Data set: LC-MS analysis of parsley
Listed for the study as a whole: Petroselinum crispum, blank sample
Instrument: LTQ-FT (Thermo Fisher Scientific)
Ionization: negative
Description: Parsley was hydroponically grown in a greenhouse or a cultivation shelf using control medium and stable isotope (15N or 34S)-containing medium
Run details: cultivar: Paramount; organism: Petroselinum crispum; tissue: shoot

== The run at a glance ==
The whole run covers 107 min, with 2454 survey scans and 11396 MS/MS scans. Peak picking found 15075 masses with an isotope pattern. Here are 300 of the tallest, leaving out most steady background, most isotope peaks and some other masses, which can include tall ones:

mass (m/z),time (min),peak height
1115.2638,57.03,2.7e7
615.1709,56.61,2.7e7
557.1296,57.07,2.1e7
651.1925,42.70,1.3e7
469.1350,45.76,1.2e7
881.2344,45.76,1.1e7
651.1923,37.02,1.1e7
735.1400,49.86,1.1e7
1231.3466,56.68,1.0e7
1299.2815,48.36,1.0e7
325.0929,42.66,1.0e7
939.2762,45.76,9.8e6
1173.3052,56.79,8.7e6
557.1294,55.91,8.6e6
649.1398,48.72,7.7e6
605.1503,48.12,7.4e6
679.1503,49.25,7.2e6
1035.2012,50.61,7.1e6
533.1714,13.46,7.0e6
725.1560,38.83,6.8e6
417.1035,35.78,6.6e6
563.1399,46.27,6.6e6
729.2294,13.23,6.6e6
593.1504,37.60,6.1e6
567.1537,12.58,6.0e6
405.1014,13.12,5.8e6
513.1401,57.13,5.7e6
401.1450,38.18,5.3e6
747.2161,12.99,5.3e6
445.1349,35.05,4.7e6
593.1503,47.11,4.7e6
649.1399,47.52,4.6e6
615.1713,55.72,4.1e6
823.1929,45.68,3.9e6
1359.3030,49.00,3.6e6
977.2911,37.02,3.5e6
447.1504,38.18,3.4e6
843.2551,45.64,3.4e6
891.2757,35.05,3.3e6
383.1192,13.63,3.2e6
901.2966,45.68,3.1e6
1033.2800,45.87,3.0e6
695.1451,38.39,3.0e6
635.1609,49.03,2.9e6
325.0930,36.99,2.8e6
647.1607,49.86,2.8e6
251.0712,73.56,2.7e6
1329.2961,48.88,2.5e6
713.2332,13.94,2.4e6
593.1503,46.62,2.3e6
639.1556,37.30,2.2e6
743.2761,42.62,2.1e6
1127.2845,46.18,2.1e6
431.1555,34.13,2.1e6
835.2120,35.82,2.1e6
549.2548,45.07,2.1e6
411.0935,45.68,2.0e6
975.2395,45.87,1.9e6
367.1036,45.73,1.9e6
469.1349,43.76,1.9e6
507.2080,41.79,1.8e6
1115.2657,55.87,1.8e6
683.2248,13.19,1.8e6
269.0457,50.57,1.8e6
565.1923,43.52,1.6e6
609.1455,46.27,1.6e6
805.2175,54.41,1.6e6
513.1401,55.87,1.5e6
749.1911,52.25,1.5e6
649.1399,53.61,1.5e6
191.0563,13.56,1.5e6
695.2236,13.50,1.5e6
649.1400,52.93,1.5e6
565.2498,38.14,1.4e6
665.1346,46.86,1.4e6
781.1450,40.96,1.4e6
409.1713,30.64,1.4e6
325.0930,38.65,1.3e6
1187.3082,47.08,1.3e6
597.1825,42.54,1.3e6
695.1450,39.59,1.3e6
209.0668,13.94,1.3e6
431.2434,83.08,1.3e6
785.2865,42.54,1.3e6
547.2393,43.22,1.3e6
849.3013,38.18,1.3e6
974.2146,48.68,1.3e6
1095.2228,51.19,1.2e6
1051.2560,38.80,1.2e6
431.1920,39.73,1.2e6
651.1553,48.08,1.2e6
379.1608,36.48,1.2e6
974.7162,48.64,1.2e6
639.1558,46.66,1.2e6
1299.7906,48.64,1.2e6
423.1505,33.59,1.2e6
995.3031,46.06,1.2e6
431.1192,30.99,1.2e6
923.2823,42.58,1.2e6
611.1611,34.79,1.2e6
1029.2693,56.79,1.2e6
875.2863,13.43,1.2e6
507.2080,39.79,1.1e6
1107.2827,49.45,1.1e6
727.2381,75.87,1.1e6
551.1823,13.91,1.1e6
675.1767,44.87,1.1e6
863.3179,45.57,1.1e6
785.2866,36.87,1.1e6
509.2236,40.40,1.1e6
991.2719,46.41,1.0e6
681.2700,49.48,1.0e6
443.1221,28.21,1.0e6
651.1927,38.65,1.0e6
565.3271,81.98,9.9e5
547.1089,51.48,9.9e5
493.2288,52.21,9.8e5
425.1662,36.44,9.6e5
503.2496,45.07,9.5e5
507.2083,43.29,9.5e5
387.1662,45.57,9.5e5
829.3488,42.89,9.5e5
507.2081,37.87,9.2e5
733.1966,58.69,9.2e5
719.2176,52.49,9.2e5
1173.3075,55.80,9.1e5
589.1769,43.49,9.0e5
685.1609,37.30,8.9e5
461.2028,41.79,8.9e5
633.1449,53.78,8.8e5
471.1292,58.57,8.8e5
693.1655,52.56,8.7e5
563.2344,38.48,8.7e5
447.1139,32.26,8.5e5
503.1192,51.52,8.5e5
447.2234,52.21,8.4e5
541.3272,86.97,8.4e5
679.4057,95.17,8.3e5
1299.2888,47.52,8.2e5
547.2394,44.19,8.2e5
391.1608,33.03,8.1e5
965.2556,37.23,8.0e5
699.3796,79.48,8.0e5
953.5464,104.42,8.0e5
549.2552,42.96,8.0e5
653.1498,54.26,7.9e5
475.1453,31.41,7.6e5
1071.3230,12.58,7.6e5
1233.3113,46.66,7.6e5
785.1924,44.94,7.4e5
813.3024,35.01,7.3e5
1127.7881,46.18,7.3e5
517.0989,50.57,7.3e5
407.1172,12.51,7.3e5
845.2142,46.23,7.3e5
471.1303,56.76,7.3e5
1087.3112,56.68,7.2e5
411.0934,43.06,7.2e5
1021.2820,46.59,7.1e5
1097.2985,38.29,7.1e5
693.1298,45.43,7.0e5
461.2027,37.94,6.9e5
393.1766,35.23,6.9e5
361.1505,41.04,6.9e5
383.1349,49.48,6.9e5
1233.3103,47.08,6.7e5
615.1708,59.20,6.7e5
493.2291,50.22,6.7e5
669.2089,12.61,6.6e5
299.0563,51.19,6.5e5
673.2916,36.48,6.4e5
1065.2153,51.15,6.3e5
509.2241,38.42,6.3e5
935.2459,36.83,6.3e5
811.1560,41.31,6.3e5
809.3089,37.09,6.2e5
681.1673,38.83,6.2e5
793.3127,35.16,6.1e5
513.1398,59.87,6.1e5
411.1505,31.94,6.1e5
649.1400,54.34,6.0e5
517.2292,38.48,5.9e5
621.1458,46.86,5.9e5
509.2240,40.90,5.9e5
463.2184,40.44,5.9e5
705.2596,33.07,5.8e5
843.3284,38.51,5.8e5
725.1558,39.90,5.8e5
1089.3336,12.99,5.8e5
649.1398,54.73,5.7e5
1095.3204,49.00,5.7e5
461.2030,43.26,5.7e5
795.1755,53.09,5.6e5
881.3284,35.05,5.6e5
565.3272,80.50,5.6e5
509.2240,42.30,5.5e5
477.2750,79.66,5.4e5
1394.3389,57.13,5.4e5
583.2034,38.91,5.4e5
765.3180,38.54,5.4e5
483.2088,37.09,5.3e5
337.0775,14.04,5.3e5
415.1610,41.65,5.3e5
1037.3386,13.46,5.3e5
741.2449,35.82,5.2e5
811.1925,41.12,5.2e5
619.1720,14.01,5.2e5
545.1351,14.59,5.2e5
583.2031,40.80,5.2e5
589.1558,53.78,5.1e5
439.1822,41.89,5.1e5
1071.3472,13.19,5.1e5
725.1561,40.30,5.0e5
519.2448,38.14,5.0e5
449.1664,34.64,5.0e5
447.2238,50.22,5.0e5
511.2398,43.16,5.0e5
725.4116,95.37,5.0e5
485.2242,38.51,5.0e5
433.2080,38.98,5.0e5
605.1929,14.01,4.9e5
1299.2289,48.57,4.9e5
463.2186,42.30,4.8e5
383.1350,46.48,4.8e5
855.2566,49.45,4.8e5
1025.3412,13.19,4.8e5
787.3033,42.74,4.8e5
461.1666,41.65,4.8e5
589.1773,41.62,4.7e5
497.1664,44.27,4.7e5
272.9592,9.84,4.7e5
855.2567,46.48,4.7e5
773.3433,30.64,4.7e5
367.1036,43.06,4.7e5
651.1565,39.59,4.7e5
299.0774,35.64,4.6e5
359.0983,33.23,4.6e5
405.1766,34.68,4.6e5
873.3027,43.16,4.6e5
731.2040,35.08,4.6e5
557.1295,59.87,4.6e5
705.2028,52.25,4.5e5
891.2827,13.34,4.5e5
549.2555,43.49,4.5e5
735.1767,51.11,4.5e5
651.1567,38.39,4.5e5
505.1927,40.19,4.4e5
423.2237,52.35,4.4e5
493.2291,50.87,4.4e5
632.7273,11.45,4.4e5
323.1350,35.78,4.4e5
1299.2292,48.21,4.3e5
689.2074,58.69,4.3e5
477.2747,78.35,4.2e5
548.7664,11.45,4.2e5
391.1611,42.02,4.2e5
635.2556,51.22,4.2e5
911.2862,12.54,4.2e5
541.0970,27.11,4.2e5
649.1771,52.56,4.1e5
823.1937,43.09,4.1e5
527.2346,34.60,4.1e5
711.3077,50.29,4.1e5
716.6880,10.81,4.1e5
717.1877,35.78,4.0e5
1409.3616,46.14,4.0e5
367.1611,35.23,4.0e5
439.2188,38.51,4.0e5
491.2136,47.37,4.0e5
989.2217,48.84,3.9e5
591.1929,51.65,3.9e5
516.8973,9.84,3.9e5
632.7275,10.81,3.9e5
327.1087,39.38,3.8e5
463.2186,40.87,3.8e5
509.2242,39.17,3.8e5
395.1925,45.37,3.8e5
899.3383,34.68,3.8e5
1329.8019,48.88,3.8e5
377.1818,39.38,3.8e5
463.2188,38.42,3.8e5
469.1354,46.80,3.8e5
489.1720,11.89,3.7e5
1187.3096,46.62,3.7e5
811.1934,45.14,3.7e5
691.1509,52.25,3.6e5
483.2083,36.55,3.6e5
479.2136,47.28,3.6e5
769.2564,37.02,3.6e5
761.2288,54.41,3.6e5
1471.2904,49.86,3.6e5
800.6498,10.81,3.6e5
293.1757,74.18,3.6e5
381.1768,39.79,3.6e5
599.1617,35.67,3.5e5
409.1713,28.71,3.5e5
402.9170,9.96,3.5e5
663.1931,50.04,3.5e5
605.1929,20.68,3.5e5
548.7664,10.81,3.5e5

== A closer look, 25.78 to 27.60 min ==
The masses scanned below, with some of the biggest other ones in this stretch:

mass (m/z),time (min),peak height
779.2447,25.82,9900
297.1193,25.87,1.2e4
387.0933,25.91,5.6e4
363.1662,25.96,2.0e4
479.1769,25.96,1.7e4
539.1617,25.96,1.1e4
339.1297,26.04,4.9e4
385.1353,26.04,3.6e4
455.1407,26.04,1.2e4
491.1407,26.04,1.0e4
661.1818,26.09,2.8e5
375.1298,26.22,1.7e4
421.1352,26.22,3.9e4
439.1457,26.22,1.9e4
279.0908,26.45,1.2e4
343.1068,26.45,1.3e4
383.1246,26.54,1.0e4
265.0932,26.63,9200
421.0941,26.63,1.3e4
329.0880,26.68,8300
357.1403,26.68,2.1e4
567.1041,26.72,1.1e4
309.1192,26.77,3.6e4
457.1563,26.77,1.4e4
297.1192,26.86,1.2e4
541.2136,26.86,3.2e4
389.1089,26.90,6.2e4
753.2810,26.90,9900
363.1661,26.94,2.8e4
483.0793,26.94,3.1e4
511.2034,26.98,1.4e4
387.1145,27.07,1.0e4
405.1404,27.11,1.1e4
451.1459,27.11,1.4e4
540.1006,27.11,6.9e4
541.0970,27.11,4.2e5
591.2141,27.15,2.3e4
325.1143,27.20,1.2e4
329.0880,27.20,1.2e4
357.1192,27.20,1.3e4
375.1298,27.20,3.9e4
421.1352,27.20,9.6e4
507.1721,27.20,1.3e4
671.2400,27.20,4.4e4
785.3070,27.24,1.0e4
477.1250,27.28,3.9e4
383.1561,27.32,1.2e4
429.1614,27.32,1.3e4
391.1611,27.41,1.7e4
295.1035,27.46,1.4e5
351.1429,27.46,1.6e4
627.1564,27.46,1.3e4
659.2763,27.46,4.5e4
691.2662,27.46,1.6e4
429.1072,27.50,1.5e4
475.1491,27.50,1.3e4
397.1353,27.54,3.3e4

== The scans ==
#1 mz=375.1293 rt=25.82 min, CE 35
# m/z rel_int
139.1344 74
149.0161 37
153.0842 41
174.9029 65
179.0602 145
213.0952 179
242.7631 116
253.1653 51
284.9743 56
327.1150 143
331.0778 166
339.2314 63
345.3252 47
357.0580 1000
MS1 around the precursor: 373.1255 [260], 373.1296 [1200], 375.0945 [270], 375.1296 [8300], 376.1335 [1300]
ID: Ion formula probably C16H23O10-. This ion alone may not settle the call. Much of the strong signal is not assigned to this ion.

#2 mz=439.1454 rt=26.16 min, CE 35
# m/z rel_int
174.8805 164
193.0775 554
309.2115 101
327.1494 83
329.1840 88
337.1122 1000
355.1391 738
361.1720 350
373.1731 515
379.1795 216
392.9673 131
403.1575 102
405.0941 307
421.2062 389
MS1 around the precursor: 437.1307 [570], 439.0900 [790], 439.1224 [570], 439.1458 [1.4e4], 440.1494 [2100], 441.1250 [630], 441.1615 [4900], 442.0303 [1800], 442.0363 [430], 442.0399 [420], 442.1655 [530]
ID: Ion formula probably C17H27O13-. This scan alone may not settle the call. Much of the strong signal is not assigned to this ion.

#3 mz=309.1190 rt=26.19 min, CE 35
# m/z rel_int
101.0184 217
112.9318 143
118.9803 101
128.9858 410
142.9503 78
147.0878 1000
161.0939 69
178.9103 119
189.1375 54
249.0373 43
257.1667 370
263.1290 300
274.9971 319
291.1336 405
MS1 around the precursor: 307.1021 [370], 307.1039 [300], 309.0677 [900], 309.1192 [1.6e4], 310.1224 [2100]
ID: Ion formula probably C12H21O9-. This scan alone may not settle the call. Much of the strong signal is not assigned to this ion.

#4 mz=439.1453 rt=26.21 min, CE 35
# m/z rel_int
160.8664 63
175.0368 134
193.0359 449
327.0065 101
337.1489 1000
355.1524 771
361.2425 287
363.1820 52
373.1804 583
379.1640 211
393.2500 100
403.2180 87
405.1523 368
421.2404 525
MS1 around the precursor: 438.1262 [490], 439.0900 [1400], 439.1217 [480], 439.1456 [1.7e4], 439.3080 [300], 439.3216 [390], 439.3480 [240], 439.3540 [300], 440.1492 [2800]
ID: Ion formula probably C17H27O13-. This scan alone may not settle the call. Much of the strong signal is not assigned to this ion.

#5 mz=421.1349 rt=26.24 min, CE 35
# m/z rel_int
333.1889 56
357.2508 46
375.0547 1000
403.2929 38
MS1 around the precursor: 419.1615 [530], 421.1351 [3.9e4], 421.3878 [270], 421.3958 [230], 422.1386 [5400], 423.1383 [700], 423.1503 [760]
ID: Composition C17H25O12-; not identified further. This scan alone may not settle the call. Much of the strong signal is not assigned to this ion.

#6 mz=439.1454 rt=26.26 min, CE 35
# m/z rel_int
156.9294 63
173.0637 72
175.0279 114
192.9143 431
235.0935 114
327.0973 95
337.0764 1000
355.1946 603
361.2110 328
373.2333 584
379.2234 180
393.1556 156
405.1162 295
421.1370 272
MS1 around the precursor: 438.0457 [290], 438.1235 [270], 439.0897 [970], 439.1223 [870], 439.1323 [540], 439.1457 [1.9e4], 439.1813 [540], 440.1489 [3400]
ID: Ion formula probably C17H27O13-. Much of the strong signal is not assigned to this ion.

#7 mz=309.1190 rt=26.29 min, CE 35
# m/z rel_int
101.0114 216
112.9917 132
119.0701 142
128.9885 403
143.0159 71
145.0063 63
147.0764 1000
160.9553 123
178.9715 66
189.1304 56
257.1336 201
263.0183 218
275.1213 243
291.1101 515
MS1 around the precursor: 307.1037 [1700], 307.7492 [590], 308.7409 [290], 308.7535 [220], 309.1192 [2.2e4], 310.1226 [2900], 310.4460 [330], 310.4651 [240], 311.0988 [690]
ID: Ion formula probably C12H21O9-. This scan alone may not settle the call. Much of the strong signal is not assigned to this ion.

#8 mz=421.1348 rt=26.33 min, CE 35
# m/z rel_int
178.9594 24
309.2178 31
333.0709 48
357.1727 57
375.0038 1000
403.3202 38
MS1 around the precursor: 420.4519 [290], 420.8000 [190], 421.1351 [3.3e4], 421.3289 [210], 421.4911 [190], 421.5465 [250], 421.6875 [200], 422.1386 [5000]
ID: Composition C17H25O12-; not identified further. This scan alone may not settle the call. Much of the strong signal is not assigned to this ion.

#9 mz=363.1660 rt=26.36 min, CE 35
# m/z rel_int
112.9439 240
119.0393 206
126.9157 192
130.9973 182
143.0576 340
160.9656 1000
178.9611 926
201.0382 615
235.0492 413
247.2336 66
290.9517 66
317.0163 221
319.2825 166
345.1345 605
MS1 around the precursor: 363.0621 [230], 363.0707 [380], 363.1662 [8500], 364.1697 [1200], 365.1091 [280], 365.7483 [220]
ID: Ion formula probably C16H27O9-. This ion alone may not settle the call. Much of the strong signal is not assigned to this ion.

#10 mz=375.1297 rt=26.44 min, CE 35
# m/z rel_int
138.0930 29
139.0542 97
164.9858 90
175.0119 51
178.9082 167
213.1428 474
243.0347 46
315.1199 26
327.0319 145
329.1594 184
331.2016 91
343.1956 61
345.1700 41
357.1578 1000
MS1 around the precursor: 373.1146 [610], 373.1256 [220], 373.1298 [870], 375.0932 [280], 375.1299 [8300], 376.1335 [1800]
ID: Composition C16H23O10-; not identified further. This ion alone may not settle the call. Much of the strong signal is not assigned to this ion.

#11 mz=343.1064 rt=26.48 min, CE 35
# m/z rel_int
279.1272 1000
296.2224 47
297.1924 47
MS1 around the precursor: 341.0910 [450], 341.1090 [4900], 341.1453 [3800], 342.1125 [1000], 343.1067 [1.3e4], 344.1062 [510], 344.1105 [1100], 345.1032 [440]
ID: Formula candidates: C14H20N2O6P- 0.40; C12H23O9S- 0.24.

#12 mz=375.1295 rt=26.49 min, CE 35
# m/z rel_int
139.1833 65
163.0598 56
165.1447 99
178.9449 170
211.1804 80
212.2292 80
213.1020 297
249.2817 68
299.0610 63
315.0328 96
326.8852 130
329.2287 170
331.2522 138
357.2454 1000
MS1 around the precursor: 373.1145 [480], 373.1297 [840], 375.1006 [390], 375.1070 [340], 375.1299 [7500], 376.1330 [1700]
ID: Composition C16H23O10-; not identified further. This ion alone may not settle the call. Much of the strong signal is not assigned to this ion.

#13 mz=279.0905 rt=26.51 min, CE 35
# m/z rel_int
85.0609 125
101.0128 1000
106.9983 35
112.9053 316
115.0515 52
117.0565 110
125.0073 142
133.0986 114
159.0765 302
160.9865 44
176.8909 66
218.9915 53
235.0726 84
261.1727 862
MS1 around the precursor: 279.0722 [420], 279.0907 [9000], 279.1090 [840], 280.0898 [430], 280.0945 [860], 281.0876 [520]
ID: No confident match or formula.

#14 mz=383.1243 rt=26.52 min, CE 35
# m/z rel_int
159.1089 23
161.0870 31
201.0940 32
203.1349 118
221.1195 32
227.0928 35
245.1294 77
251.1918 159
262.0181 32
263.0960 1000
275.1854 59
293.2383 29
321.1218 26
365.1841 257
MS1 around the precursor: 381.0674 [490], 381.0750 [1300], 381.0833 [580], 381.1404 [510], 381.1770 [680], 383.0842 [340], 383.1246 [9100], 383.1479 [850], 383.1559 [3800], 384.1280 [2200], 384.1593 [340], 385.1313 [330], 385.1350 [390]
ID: Formula candidates: C18H21F2N2O3S- 0.11.

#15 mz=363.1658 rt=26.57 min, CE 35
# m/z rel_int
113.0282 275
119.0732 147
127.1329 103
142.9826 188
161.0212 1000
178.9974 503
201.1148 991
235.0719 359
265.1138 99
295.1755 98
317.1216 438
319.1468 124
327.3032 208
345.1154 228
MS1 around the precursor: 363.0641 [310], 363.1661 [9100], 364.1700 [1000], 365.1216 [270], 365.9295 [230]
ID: Ion formula probably C16H27O9-. This ion alone may not settle the call. Much of the strong signal is not assigned to this ion.

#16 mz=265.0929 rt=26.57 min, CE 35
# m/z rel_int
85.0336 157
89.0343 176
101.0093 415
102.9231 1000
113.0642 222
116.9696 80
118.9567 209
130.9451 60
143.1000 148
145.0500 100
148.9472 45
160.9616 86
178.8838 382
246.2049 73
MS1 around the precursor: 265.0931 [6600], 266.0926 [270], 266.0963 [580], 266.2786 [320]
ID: Ion formula probably C10H17O8-. Much of the strong signal is not assigned to this ion.

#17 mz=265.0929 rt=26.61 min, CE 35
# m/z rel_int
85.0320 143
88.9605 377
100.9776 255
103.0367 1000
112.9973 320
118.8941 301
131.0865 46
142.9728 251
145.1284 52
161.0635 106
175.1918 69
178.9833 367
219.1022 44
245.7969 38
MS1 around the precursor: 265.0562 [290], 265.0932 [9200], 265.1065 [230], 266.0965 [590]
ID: Ion formula probably C10H17O8-. Much of the strong signal is not assigned to this ion.

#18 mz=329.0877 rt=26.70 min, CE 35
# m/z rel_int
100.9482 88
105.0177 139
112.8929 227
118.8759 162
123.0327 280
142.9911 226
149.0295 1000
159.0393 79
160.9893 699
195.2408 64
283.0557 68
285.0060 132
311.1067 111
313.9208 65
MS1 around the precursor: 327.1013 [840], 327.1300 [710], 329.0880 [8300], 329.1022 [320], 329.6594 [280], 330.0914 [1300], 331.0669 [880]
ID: Ion formula probably C14H17O9-. Much of the strong signal is not assigned to this ion.

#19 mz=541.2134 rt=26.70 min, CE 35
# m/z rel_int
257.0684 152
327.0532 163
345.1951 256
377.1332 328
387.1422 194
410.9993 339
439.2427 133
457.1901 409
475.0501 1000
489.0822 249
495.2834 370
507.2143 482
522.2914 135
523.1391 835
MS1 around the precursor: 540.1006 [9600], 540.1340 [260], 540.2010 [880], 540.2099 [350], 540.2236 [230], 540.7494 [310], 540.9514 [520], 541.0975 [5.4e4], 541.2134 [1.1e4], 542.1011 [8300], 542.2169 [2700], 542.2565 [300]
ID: Ion formula probably C22H37O15-. This scan alone may not settle the call. Much of the strong signal is not assigned to this ion. The spectrum may be mixed.

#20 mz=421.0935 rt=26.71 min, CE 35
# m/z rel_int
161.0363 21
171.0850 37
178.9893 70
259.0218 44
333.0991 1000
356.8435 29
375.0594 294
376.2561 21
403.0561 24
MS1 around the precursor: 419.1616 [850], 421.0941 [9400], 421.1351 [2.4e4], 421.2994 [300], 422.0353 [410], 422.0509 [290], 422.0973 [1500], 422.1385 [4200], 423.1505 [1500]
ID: Not annotated. The spectrum may be mixed.

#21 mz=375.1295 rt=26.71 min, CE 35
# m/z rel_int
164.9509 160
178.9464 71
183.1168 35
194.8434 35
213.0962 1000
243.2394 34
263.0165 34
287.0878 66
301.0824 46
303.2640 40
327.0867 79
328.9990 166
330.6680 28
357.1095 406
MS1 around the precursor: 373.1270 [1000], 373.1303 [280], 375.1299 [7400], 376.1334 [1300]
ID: Ion formula probably C16H23O10-.

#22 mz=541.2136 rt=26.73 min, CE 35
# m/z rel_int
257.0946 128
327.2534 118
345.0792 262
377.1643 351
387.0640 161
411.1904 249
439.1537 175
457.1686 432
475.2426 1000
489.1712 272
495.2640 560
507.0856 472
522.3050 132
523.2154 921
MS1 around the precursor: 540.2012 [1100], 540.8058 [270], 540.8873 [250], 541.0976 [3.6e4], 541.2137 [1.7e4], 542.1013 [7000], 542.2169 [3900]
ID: Ion formula probably C22H37O15-. This scan alone may not settle the call. Much of the strong signal is not assigned to this ion. The spectrum may be mixed.

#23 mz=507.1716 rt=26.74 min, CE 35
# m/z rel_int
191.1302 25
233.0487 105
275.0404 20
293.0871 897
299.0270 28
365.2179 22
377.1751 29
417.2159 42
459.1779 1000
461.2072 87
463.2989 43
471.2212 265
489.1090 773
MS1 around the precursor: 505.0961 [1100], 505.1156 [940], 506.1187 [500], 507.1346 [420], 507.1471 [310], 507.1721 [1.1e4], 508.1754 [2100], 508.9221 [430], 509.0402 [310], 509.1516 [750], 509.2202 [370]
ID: Ion formula probably C21H31O14-. Much of the strong signal is not assigned to this ion.

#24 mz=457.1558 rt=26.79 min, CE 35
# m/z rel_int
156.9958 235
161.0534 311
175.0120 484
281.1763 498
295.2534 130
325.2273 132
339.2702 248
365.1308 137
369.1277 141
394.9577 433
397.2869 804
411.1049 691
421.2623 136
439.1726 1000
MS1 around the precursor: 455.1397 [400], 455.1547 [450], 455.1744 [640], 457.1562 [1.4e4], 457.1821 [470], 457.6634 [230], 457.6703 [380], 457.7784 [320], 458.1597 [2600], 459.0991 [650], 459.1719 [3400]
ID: Ion formula probably C17H29O14-. This scan alone may not settle the call. Much of the strong signal is not assigned to this ion.

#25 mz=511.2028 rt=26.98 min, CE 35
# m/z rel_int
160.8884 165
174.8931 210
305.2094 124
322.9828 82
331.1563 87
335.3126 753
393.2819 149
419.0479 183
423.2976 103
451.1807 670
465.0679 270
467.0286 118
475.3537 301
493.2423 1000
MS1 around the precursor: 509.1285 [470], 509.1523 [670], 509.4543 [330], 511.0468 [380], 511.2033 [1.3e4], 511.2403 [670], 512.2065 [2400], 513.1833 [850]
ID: Ion formula probably C21H35O14-. Much of the strong signal is not assigned to this ion.

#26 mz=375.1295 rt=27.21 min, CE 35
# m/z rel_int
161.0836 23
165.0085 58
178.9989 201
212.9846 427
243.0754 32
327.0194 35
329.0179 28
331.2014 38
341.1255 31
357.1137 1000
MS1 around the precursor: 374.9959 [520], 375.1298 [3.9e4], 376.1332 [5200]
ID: Ion formula probably C16H23O10-. This scan alone may not settle the call.

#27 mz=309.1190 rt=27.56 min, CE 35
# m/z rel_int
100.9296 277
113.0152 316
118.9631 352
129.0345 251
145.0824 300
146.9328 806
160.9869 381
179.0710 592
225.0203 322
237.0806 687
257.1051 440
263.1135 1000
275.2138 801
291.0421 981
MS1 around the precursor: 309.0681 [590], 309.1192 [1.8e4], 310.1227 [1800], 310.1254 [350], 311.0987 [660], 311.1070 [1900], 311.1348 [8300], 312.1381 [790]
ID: Ion formula probably C12H21O9-. Much of the strong signal is not assigned to this ion.

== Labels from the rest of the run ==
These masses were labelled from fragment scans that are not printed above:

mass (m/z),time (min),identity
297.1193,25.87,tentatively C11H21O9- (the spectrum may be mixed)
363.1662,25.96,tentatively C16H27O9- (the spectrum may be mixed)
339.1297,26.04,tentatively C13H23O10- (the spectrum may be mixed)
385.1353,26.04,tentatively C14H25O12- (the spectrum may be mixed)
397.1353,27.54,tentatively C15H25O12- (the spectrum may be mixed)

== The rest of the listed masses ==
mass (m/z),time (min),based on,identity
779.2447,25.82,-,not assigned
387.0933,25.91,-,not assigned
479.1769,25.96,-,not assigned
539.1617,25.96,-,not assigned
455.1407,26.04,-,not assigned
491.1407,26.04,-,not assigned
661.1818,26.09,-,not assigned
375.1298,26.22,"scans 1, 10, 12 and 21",tentatively C16H23O10- (the spectrum may be mixed)
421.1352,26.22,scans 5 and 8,probably C17H25O12- (the spectrum may be mixed)
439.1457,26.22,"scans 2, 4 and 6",tentatively C17H27O13- (the spectrum may be mixed)
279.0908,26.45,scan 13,not assigned
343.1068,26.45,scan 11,not assigned
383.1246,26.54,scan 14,not assigned
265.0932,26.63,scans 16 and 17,tentatively C10H17O8- (the spectrum may be mixed)
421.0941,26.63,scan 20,not assigned
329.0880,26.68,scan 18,tentatively C14H17O9- (the spectrum may be mixed)
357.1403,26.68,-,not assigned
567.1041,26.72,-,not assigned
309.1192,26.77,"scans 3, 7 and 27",tentatively C12H21O9- (the spectrum may be mixed)
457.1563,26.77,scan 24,tentatively C17H29O14- (the spectrum may be mixed)
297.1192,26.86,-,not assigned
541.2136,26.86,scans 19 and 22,tentatively C22H37O15- (the spectrum may be mixed)
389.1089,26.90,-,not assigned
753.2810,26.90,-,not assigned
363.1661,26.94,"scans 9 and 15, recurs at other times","tentatively C16H27O9- (the spectrum may be mixed) (perhaps background, or a peak's tail)"
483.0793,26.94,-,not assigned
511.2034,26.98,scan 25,tentatively C21H35O14- (the spectrum may be mixed)
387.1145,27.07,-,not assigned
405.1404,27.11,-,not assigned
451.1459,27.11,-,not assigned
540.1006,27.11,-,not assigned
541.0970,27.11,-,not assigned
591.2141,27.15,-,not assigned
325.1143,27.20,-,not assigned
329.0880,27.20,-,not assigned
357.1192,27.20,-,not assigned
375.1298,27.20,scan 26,tentatively C16H23O10-
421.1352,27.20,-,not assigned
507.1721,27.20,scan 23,tentatively C21H31O14- (the spectrum may be mixed)
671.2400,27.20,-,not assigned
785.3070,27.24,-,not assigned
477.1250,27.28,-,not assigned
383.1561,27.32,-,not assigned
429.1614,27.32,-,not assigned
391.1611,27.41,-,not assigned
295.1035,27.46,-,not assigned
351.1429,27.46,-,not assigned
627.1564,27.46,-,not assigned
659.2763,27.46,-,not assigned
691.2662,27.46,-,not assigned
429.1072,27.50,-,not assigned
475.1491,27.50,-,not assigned